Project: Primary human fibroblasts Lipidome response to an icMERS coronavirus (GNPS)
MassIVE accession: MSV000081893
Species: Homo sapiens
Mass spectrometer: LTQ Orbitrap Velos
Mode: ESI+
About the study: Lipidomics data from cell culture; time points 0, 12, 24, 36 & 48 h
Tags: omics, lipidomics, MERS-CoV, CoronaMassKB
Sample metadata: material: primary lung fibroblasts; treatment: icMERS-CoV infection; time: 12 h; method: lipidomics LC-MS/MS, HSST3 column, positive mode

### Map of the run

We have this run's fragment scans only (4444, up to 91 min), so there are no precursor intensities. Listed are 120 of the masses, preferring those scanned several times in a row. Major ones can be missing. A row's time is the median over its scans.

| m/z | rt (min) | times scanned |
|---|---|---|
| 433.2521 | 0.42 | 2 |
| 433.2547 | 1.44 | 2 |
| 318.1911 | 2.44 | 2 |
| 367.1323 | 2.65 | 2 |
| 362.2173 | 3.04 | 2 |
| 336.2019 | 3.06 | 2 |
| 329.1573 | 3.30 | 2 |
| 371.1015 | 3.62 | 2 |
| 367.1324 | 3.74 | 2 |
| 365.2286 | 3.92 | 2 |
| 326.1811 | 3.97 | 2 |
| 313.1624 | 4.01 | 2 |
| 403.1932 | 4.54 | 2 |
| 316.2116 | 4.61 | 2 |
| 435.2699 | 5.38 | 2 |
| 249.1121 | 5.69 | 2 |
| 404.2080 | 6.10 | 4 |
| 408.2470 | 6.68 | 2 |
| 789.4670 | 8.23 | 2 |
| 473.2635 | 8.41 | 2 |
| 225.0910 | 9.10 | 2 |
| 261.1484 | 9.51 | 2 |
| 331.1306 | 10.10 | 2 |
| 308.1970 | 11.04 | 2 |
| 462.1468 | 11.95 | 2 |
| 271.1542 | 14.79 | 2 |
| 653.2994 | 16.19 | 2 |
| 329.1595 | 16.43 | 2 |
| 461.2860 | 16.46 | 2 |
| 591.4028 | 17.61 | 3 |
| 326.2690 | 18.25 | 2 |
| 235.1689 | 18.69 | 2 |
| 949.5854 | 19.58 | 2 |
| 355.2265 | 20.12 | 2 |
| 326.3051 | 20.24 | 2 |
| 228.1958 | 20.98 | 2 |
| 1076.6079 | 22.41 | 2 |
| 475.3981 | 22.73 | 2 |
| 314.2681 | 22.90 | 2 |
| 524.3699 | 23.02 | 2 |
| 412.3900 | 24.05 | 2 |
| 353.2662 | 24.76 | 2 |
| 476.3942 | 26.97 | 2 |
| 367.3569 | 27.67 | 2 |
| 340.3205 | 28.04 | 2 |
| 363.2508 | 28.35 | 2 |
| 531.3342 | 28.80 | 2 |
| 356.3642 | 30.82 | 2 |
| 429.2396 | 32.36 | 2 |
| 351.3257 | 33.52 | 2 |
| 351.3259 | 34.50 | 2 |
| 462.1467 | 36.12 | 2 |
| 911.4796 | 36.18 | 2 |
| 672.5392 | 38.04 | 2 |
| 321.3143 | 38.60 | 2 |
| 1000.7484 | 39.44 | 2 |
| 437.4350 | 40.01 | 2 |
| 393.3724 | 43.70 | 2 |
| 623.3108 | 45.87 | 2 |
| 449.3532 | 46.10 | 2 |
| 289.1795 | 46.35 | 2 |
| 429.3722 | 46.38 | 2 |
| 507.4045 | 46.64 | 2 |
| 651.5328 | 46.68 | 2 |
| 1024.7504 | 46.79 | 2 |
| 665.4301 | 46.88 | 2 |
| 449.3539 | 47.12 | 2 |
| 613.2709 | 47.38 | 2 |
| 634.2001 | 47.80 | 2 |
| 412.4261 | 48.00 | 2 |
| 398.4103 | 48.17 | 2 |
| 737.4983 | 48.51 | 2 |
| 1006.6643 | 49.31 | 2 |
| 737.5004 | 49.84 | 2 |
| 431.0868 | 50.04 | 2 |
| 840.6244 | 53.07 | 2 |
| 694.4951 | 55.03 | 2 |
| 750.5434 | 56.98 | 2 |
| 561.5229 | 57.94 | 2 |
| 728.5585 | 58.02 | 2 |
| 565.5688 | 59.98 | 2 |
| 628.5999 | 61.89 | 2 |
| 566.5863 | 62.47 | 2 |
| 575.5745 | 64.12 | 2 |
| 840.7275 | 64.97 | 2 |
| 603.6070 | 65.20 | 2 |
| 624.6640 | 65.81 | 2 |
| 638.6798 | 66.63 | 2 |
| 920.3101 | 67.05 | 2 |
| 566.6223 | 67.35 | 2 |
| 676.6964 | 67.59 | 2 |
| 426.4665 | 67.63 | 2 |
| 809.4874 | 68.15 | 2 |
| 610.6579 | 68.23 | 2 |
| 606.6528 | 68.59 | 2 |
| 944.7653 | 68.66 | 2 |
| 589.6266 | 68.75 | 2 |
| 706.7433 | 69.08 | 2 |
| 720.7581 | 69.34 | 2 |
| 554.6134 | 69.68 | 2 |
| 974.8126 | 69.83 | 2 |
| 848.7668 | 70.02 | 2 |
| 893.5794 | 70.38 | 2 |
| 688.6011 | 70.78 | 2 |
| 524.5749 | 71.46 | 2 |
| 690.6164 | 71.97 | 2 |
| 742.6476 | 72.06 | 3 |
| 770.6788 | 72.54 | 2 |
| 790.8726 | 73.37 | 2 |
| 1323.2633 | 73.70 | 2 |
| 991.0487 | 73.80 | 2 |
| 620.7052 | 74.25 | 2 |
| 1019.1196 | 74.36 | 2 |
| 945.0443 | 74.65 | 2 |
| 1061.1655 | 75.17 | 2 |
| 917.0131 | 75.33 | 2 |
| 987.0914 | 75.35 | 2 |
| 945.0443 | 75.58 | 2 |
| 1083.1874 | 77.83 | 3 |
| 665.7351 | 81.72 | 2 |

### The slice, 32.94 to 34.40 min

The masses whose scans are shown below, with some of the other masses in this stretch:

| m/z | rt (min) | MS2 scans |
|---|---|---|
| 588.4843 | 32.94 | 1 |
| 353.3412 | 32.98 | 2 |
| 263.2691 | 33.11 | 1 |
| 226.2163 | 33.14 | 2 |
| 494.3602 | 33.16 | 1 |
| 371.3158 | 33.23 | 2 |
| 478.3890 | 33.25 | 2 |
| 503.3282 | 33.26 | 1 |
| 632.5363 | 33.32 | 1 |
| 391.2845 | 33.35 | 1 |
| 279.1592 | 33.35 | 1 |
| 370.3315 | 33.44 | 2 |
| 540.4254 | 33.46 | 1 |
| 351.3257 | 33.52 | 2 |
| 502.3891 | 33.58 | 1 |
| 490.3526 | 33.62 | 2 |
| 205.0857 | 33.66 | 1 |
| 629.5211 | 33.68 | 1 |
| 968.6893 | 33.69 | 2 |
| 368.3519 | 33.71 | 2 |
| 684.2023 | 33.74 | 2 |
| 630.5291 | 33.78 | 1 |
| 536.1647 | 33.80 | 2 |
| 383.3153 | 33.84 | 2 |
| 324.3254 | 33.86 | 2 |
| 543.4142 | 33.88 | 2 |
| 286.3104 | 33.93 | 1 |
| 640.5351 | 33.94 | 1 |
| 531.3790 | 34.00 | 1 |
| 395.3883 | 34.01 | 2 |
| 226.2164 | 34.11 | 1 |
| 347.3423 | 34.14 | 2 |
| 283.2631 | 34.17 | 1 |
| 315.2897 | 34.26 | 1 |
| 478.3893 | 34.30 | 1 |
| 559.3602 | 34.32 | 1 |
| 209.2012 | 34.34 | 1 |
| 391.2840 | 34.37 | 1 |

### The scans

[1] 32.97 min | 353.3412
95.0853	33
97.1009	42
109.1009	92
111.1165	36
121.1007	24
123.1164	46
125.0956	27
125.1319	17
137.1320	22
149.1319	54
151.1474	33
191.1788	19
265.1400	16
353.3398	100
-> Ion C23H45O2+, likely [M+H]+ of C23H44O2; structure open. (p = 0.91).
Peaks:
  95.0853 C7H11+
  97.1009 C7H13+
  109.1009 C8H13+
  111.1165 C8H15+
  121.1007 C9H13+
  123.1164 C9H15+
  125.0956 C8H13O+
  125.1319 C9H17+
  137.1320 C10H17+
  149.1319 C11H17+
  151.1474 C11H19+
  191.1788 C14H23+
  353.3398 precursor

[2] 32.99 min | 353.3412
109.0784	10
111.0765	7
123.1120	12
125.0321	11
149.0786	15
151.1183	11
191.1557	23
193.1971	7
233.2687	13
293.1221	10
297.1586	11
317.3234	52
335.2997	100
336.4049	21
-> The ion is C23H45O2+. A better scan would help confirm this. Much of the strong signal is not assigned to this ion.

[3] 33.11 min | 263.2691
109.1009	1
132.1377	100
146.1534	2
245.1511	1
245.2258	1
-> Ion formula probably C14H35N2O2+. (p = 0.74).
Peaks:
  132.1377 C7H18NO+

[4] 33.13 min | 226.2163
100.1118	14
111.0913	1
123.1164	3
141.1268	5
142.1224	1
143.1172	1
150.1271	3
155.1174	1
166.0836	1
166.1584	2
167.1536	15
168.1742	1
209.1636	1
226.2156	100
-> Ion formula probably C14H28NO+. The call may need more than this one scan. (p = 0.81).
Peaks:
  100.1118 C6H14N+
  123.1164 C9H15+
  141.1268 C9H17O+ (C5H11N lost)
  142.1224 C8H16NO+ (C6H12 lost)
  166.1584 C11H20N+ (C3H8O lost)
  168.1742 C11H22N+ (C3H6O lost)
  226.2156 precursor

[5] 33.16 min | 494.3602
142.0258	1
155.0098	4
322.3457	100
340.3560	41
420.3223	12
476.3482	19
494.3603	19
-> Lipid LPE O-20:1 (C25H52NO6P, [M+H]+); chains and positions are not fixed. (p = 0.91).
Peaks:
  155.0098 C3H8O5P+
  322.3457 C22H44N+
  340.3560 C22H46NO+
  420.3223 C22H47NO4P+ (C3H6O2 lost)
  476.3482 C25H51NO5P+ (H2O lost)
  494.3603 precursor

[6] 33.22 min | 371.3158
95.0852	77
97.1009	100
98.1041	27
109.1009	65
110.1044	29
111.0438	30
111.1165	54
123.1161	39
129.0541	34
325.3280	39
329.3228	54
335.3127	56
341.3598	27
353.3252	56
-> Tentatively Di(2-ethylhexyl) adipate, CCCCC(CC)COC(=O)CCCCC(=O)OCC(CC)CCCC (C22H42O4, [M+H]+). (p = 0.62). Likely class: Fatty Acyls. A better scan would help confirm this.
Peaks:
  95.0852 C7H11+
  97.1009 C7H13+
  109.1009 C8H13+
  111.0438 C6H7O2+
  111.1165 C8H15+
  123.1161 C9H15+
  129.0541 C6H9O3+
Chance of each structure for C22H42O4 [M+H]+:
  Di(2-ethylhexyl) adipate, CCCCC(CC)COC(=O)CCCCC(=O)OCC(CC)CCCC: 62%
  Dioctyl adipate, CCCCCCCCOC(=O)CCCCC(=O)OCCCCCCCC: 9%
  none of these: 29%

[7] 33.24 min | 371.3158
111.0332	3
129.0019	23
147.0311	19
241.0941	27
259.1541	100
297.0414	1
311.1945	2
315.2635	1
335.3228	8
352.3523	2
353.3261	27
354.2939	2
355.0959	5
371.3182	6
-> The ion is C22H43O4+. A better scan would help confirm this. Much of the strong signal is not assigned to this ion.

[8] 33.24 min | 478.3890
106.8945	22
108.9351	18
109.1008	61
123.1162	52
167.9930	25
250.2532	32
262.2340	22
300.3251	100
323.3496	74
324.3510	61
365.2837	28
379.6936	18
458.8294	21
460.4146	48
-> Ion formula probably C29H52NO4+. A better scan would help confirm this.

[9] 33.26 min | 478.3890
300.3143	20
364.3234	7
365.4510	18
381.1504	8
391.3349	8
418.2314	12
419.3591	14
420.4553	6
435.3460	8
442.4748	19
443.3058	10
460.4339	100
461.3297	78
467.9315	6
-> Ion formula probably C29H52NO4+. A better scan would help confirm this.

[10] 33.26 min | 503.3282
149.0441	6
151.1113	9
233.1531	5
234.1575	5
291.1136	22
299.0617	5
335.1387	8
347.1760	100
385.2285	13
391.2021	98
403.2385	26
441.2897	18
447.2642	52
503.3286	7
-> Ion C30H48O4P+, likely [M+H]+ of C30H47O4P; structure open. (p = 0.95).
Peaks:
  151.1113 C10H15O+
  291.1136 C16H20O3P+
  335.1387 C18H24O4P+
  347.1760 C20H28O3P+
  391.2021 C22H32O4P+
  403.2385 C24H36O3P+
  447.2642 C26H40O4P+ (C4H8 lost)
  503.3286 precursor
Chance of each structure for C30H47O4P [M+H]+:
  bis(2,4-ditert-butylphenyl) 2-hydroxyethyl phosphite, CC(C)(C)c1ccc(OP(OCCO)Oc2ccc(C(C)(C)C)cc2C(C)(C)C)c(C(C)(C)C)c1: 29%
  none of these: 71%

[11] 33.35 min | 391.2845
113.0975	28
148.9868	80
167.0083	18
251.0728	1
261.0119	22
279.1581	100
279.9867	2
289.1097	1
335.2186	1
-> The ion is C24H39O4+. A better scan would help confirm this.

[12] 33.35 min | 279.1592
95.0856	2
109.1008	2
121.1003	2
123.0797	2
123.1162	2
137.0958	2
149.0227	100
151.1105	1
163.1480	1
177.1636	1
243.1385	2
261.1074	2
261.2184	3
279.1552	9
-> [M+H]+ of C16H22O4; a weak lead is Dibutyl phthalate, CCCCOC(=O)c1ccccc1C(=O)OCCCC or something close to it. (p = 0.51). Likely class: Benzene and substituted derivatives.
Peaks:
  149.0227 C8H5O3+
  279.1552 precursor

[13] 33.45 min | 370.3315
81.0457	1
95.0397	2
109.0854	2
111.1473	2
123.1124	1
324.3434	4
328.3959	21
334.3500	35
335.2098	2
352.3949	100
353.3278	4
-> Ion formula probably C22H44NO3+. A better scan would help confirm this. Much of the strong signal is not assigned to this ion.

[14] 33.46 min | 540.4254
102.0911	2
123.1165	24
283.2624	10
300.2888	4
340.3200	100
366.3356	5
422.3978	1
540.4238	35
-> Ion C31H58NO6+, likely [M+H]+ of C31H57NO6; structure open. (p = 0.92). Likely class: Fatty Acyls.
Peaks:
  123.1165 C9H15+
  283.2624 C18H35O2+
  300.2888 C18H38NO2+
  340.3200 C21H42NO2+
  366.3356 C23H44NO2+
  540.4238 precursor
Chance of each structure for C31H57NO6 [M+H]+:
  CCCCCCCCCCCCCCCC(=O)OCCN1C(C)(C)CC(OC(=O)CCC(=O)O)CC1(C)C (in silico): 22%
  none of these: 78%

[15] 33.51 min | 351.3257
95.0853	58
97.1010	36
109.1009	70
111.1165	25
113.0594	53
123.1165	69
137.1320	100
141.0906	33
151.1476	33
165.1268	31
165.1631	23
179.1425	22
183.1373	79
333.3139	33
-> The ion is C23H43O2+. (p = 0.98).
Peaks:
  95.0853 C7H11+
  97.1010 C7H13+
  109.1009 C8H13+
  111.1165 C8H15+
  113.0594 C6H9O2+
  123.1165 C9H15+
  137.1320 C10H17+
  141.0906 C8H13O2+
  151.1476 C11H19+
  165.1268 C11H17O+
  165.1631 C12H21+
  179.1425 C12H19O+
  183.1373 C11H19O2+
  333.3139 C23H41O+ (H2O lost)

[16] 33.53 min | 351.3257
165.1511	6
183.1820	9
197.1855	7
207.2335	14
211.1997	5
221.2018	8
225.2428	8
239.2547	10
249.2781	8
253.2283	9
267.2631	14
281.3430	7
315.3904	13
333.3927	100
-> The ion is C23H43O2+. A better scan would help confirm this. Much of the strong signal is not assigned to this ion.

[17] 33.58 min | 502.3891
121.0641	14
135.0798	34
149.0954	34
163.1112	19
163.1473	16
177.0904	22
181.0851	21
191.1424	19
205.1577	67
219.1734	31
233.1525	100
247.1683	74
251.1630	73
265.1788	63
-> Ranked ion formulas (unconfirmed): C31H52NO4+ 0.80; C28H56NO4S+ 0.13. If C31H52NO4+: assigned ions: 265.1788 C16H25O3+, 251.1630 C15H23O3+, 247.1683 C16H23O2+, 233.1525 C15H21O2+, 219.1734 C15H23O+, 205.1577 C14H21O+, 191.1424 C13H19O+, 181.0851 C10H13O3+, 177.0904 C11H13O2+, 163.1473 C12H19+, 163.1112 C11H15O+, 149.0954 C10H13O+, 135.0798 C9H11O+, 121.0641 C8H9O+.

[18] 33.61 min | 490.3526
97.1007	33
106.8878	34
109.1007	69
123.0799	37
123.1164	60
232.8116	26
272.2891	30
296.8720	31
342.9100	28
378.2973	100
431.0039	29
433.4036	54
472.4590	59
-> Ion formula probably C29H48NO5+. (p = 0.52).
Peaks:
  97.1007 C7H13+
  109.1007 C8H13+
  123.0799 C8H11O+
  123.1164 C9H15+
  378.2973 C23H40NO3+

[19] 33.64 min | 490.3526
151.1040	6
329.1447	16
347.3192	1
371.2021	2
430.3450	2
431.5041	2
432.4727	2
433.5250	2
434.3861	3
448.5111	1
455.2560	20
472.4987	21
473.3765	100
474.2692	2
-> Ion formula probably C29H48NO5+. A better scan would help confirm this. Much of the strong signal is not assigned to this ion.

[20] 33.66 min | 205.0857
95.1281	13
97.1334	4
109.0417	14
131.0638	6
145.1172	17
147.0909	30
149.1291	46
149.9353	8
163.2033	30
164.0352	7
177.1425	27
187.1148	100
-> The ion is C12H13O3+. A better scan would help confirm this. Much of the strong signal is not assigned to this ion.

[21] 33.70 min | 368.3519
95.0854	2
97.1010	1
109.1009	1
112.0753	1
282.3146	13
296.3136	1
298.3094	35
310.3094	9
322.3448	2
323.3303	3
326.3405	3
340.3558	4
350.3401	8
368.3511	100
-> Ion formula probably C23H46NO2+. A better scan would help confirm this. (p = 0.73).
Peaks:
  95.0854 C7H11+
  282.3146 C19H40N+ (C4H6O2 lost)
  298.3094 C19H40NO+ (C4H6O lost)
  310.3094 C20H40NO+ (C3H6O lost)
  322.3448 C22H44N+ (CH2O2 lost)
  323.3303 C22H43O+ (CH3NO lost)
  326.3405 C21H44NO+ (C2H2O lost)
  340.3558 C22H46NO+ (CO lost)
  350.3401 C23H44NO+ (H2O lost)
  368.3511 precursor

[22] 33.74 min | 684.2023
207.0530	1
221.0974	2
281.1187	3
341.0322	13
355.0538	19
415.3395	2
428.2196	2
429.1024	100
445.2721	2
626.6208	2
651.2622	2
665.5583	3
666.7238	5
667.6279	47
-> Likely siloxane background ion. A better scan would help confirm this. (p = 0.93)

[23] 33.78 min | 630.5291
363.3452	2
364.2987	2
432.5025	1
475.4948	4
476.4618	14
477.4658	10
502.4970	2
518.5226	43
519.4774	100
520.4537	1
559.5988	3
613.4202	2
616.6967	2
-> Likely inorganic or metal-containing ion. A better scan would help confirm this. (p = 0.78)

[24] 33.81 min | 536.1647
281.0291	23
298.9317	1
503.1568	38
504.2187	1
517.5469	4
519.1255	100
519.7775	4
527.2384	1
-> Likely siloxane background ion. A better scan would help confirm this. (p = 0.93)

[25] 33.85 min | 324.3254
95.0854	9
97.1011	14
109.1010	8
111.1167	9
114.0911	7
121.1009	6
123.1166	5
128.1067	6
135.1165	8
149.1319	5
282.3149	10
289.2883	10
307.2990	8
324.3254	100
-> A weak lead: FA 21:1 amide, C21H41NO, [M+H]+. (p = 0.52).
Peaks:
  95.0854 C7H11+
  97.1011 C7H13+
  109.1010 C8H13+
  111.1167 C8H15+
  114.0911 C6H12NO+
  121.1009 C9H13+
  123.1166 C9H15+
  128.1067 C7H14NO+
  135.1165 C10H15+
  149.1319 C11H17+
  282.3149 C19H40N+ (C2H2O lost)
  289.2883 C21H37+ (H2O + NH3 lost)
  307.2990 C21H39O+ (NH3 lost)
  324.3254 precursor

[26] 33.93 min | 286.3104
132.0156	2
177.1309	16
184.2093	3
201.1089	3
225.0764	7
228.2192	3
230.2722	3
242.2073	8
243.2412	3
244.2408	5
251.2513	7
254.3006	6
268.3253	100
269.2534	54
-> Ion formula probably C18H40NO+. Much of the strong signal is not assigned to this ion.

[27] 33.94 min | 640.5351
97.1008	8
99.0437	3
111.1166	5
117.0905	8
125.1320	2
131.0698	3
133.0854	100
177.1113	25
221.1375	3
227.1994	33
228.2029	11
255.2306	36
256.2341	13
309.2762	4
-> [M+NH4]+ of C34H70O9; a weak lead is CCCCCCCCCCCCCCCCCCOCCOCCOCCOCCOCCOCCOCCOCCO or something close to it. (p = 0.57). Likely class: Organooxygen compounds.
Peaks:
  97.1008 C7H13+
  111.1166 C8H15+
  117.0905 C6H13O2+
  227.1994 C14H27O2+
  255.2306 C16H31O2+

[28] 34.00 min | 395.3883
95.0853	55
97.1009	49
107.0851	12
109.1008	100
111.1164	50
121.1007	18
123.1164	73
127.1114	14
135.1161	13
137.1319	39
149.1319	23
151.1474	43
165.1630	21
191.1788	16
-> Ion C26H51O2+, likely [M+H]+ of C26H50O2; structure open. (p = 0.80).
Peaks:
  95.0853 C7H11+
  97.1009 C7H13+
  107.0851 C8H11+
  109.1008 C8H13+
  111.1164 C8H15+
  121.1007 C9H13+
  123.1164 C9H15+
  127.1114 C8H15O+
  135.1161 C10H15+
  137.1319 C10H17+
  149.1319 C11H17+
  151.1474 C11H19+
  165.1630 C12H21+
  191.1788 C14H23+

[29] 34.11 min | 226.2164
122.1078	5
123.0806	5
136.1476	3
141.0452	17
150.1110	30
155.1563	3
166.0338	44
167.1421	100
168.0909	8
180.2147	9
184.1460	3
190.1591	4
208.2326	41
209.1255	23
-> Ion formula probably C14H28NO+. Much of the strong signal is not assigned to this ion.

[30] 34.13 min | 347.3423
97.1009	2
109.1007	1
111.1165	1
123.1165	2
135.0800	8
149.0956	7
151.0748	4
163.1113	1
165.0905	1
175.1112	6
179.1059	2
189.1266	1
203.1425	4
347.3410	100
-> Low-mass fragments fit 123.1165 C9H15+, 111.1165 C8H15+, 109.1007 C8H13+, 97.1009 C7H13+.

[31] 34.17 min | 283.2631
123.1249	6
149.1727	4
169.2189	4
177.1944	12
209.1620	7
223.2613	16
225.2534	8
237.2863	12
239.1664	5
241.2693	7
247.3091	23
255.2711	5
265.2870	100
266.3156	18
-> Ion formula probably C18H35O2+. A better scan would help confirm this. Much of the strong signal is not assigned to this ion.

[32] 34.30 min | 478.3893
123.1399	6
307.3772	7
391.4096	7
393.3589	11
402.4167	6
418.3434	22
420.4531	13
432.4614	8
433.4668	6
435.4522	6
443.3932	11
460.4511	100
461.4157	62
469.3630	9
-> Ion formula probably C29H52NO4+. A better scan would help confirm this.

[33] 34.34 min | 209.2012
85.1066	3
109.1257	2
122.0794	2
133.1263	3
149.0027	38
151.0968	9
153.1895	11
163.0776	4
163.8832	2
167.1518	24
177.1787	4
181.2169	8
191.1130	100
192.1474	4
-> The ion is C13H25N2+. A better scan would help confirm this. Much of the strong signal is not assigned to this ion.

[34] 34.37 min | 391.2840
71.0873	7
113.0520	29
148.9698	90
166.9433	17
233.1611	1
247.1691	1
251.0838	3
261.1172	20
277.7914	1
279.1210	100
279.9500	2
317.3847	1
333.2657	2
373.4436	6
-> Ion formula probably C24H39O4+. A better scan would help confirm this. Much of the strong signal is not assigned to this ion.

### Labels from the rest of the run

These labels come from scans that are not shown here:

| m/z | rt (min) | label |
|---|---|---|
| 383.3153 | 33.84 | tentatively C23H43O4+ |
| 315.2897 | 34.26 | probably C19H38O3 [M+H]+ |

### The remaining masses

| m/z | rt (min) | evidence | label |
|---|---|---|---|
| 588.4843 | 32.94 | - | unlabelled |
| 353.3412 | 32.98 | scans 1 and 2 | probably C23H44O2 [M+H]+ |
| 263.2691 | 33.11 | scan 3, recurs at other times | tentatively C14H35N2O2+ (perhaps background, or a peak's tail) |
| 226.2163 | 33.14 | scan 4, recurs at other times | tentatively C14H28NO+ (perhaps background, or a peak's tail) |
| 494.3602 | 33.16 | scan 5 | LPE O-20:1, C25H52NO6P [M+H]+ |
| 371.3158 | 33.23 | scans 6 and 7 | tentatively Di(2-ethylhexyl) adipate, C22H42O4 [M+H]+, usually a lab contaminant |
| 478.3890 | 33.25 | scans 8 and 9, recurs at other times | tentatively C29H52NO4+ (perhaps background, or a peak's tail) |
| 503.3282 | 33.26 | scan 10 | probably C30H47O4P [M+H]+ |
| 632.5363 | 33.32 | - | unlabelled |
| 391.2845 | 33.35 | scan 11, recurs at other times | probably C24H39O4+ (perhaps background, or a peak's tail) |
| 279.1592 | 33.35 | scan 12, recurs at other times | tentatively Dibutyl phthalate or an isomer, C16H22O4 [M+H]+, usually a lab contaminant (perhaps background, or a peak's tail) |
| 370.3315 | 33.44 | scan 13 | tentatively C22H44NO3+ (the spectrum may be mixed) |
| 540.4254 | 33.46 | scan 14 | probably C31H57NO6 [M+H]+ |
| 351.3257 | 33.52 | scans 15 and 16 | C23H43O2+ |
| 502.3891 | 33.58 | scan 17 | unlabelled |
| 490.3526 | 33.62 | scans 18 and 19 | tentatively C29H48NO5+ |
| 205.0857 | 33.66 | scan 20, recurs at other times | probably C12H13O3+ (the spectrum may be mixed) (perhaps background, or a peak's tail) |
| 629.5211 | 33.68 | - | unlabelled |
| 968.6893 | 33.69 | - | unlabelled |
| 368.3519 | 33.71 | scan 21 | tentatively C23H46NO2+ |
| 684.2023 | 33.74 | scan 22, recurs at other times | probably a siloxane background ion (perhaps background, or a peak's tail) |
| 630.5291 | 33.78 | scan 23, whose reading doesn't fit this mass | unlabelled |
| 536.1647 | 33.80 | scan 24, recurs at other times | probably a siloxane background ion (perhaps background, or a peak's tail) |
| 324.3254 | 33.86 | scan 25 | tentatively FA 21:1 amide, C21H41NO [M+H]+, usually a lab contaminant |
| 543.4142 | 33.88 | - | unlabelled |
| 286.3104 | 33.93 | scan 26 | tentatively C18H40NO+ (the spectrum may be mixed) |
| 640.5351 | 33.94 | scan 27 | tentatively CCCCCCCCCCCCCCCCCCOCCOCCOCCOCCOCCOCCOCCOCCO or an isomer, C34H70O9 [M+NH4]+, usually a lab contaminant |
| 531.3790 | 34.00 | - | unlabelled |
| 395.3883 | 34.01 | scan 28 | probably C26H50O2 [M+H]+ |
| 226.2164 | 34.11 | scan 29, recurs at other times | tentatively C14H28NO+ (the spectrum may be mixed) (perhaps background, or a peak's tail) |
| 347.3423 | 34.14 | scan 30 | unlabelled |
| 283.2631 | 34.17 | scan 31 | tentatively C18H35O2+ (the spectrum may be mixed) |
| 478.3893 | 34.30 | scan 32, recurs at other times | tentatively C29H52NO4+ (perhaps background, or a peak's tail) |
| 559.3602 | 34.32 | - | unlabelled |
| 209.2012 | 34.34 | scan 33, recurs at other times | probably C13H25N2+ (the spectrum may be mixed) (perhaps background, or a peak's tail) |
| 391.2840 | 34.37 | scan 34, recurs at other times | tentatively C24H39O4+ (the spectrum may be mixed) (perhaps background, or a peak's tail) |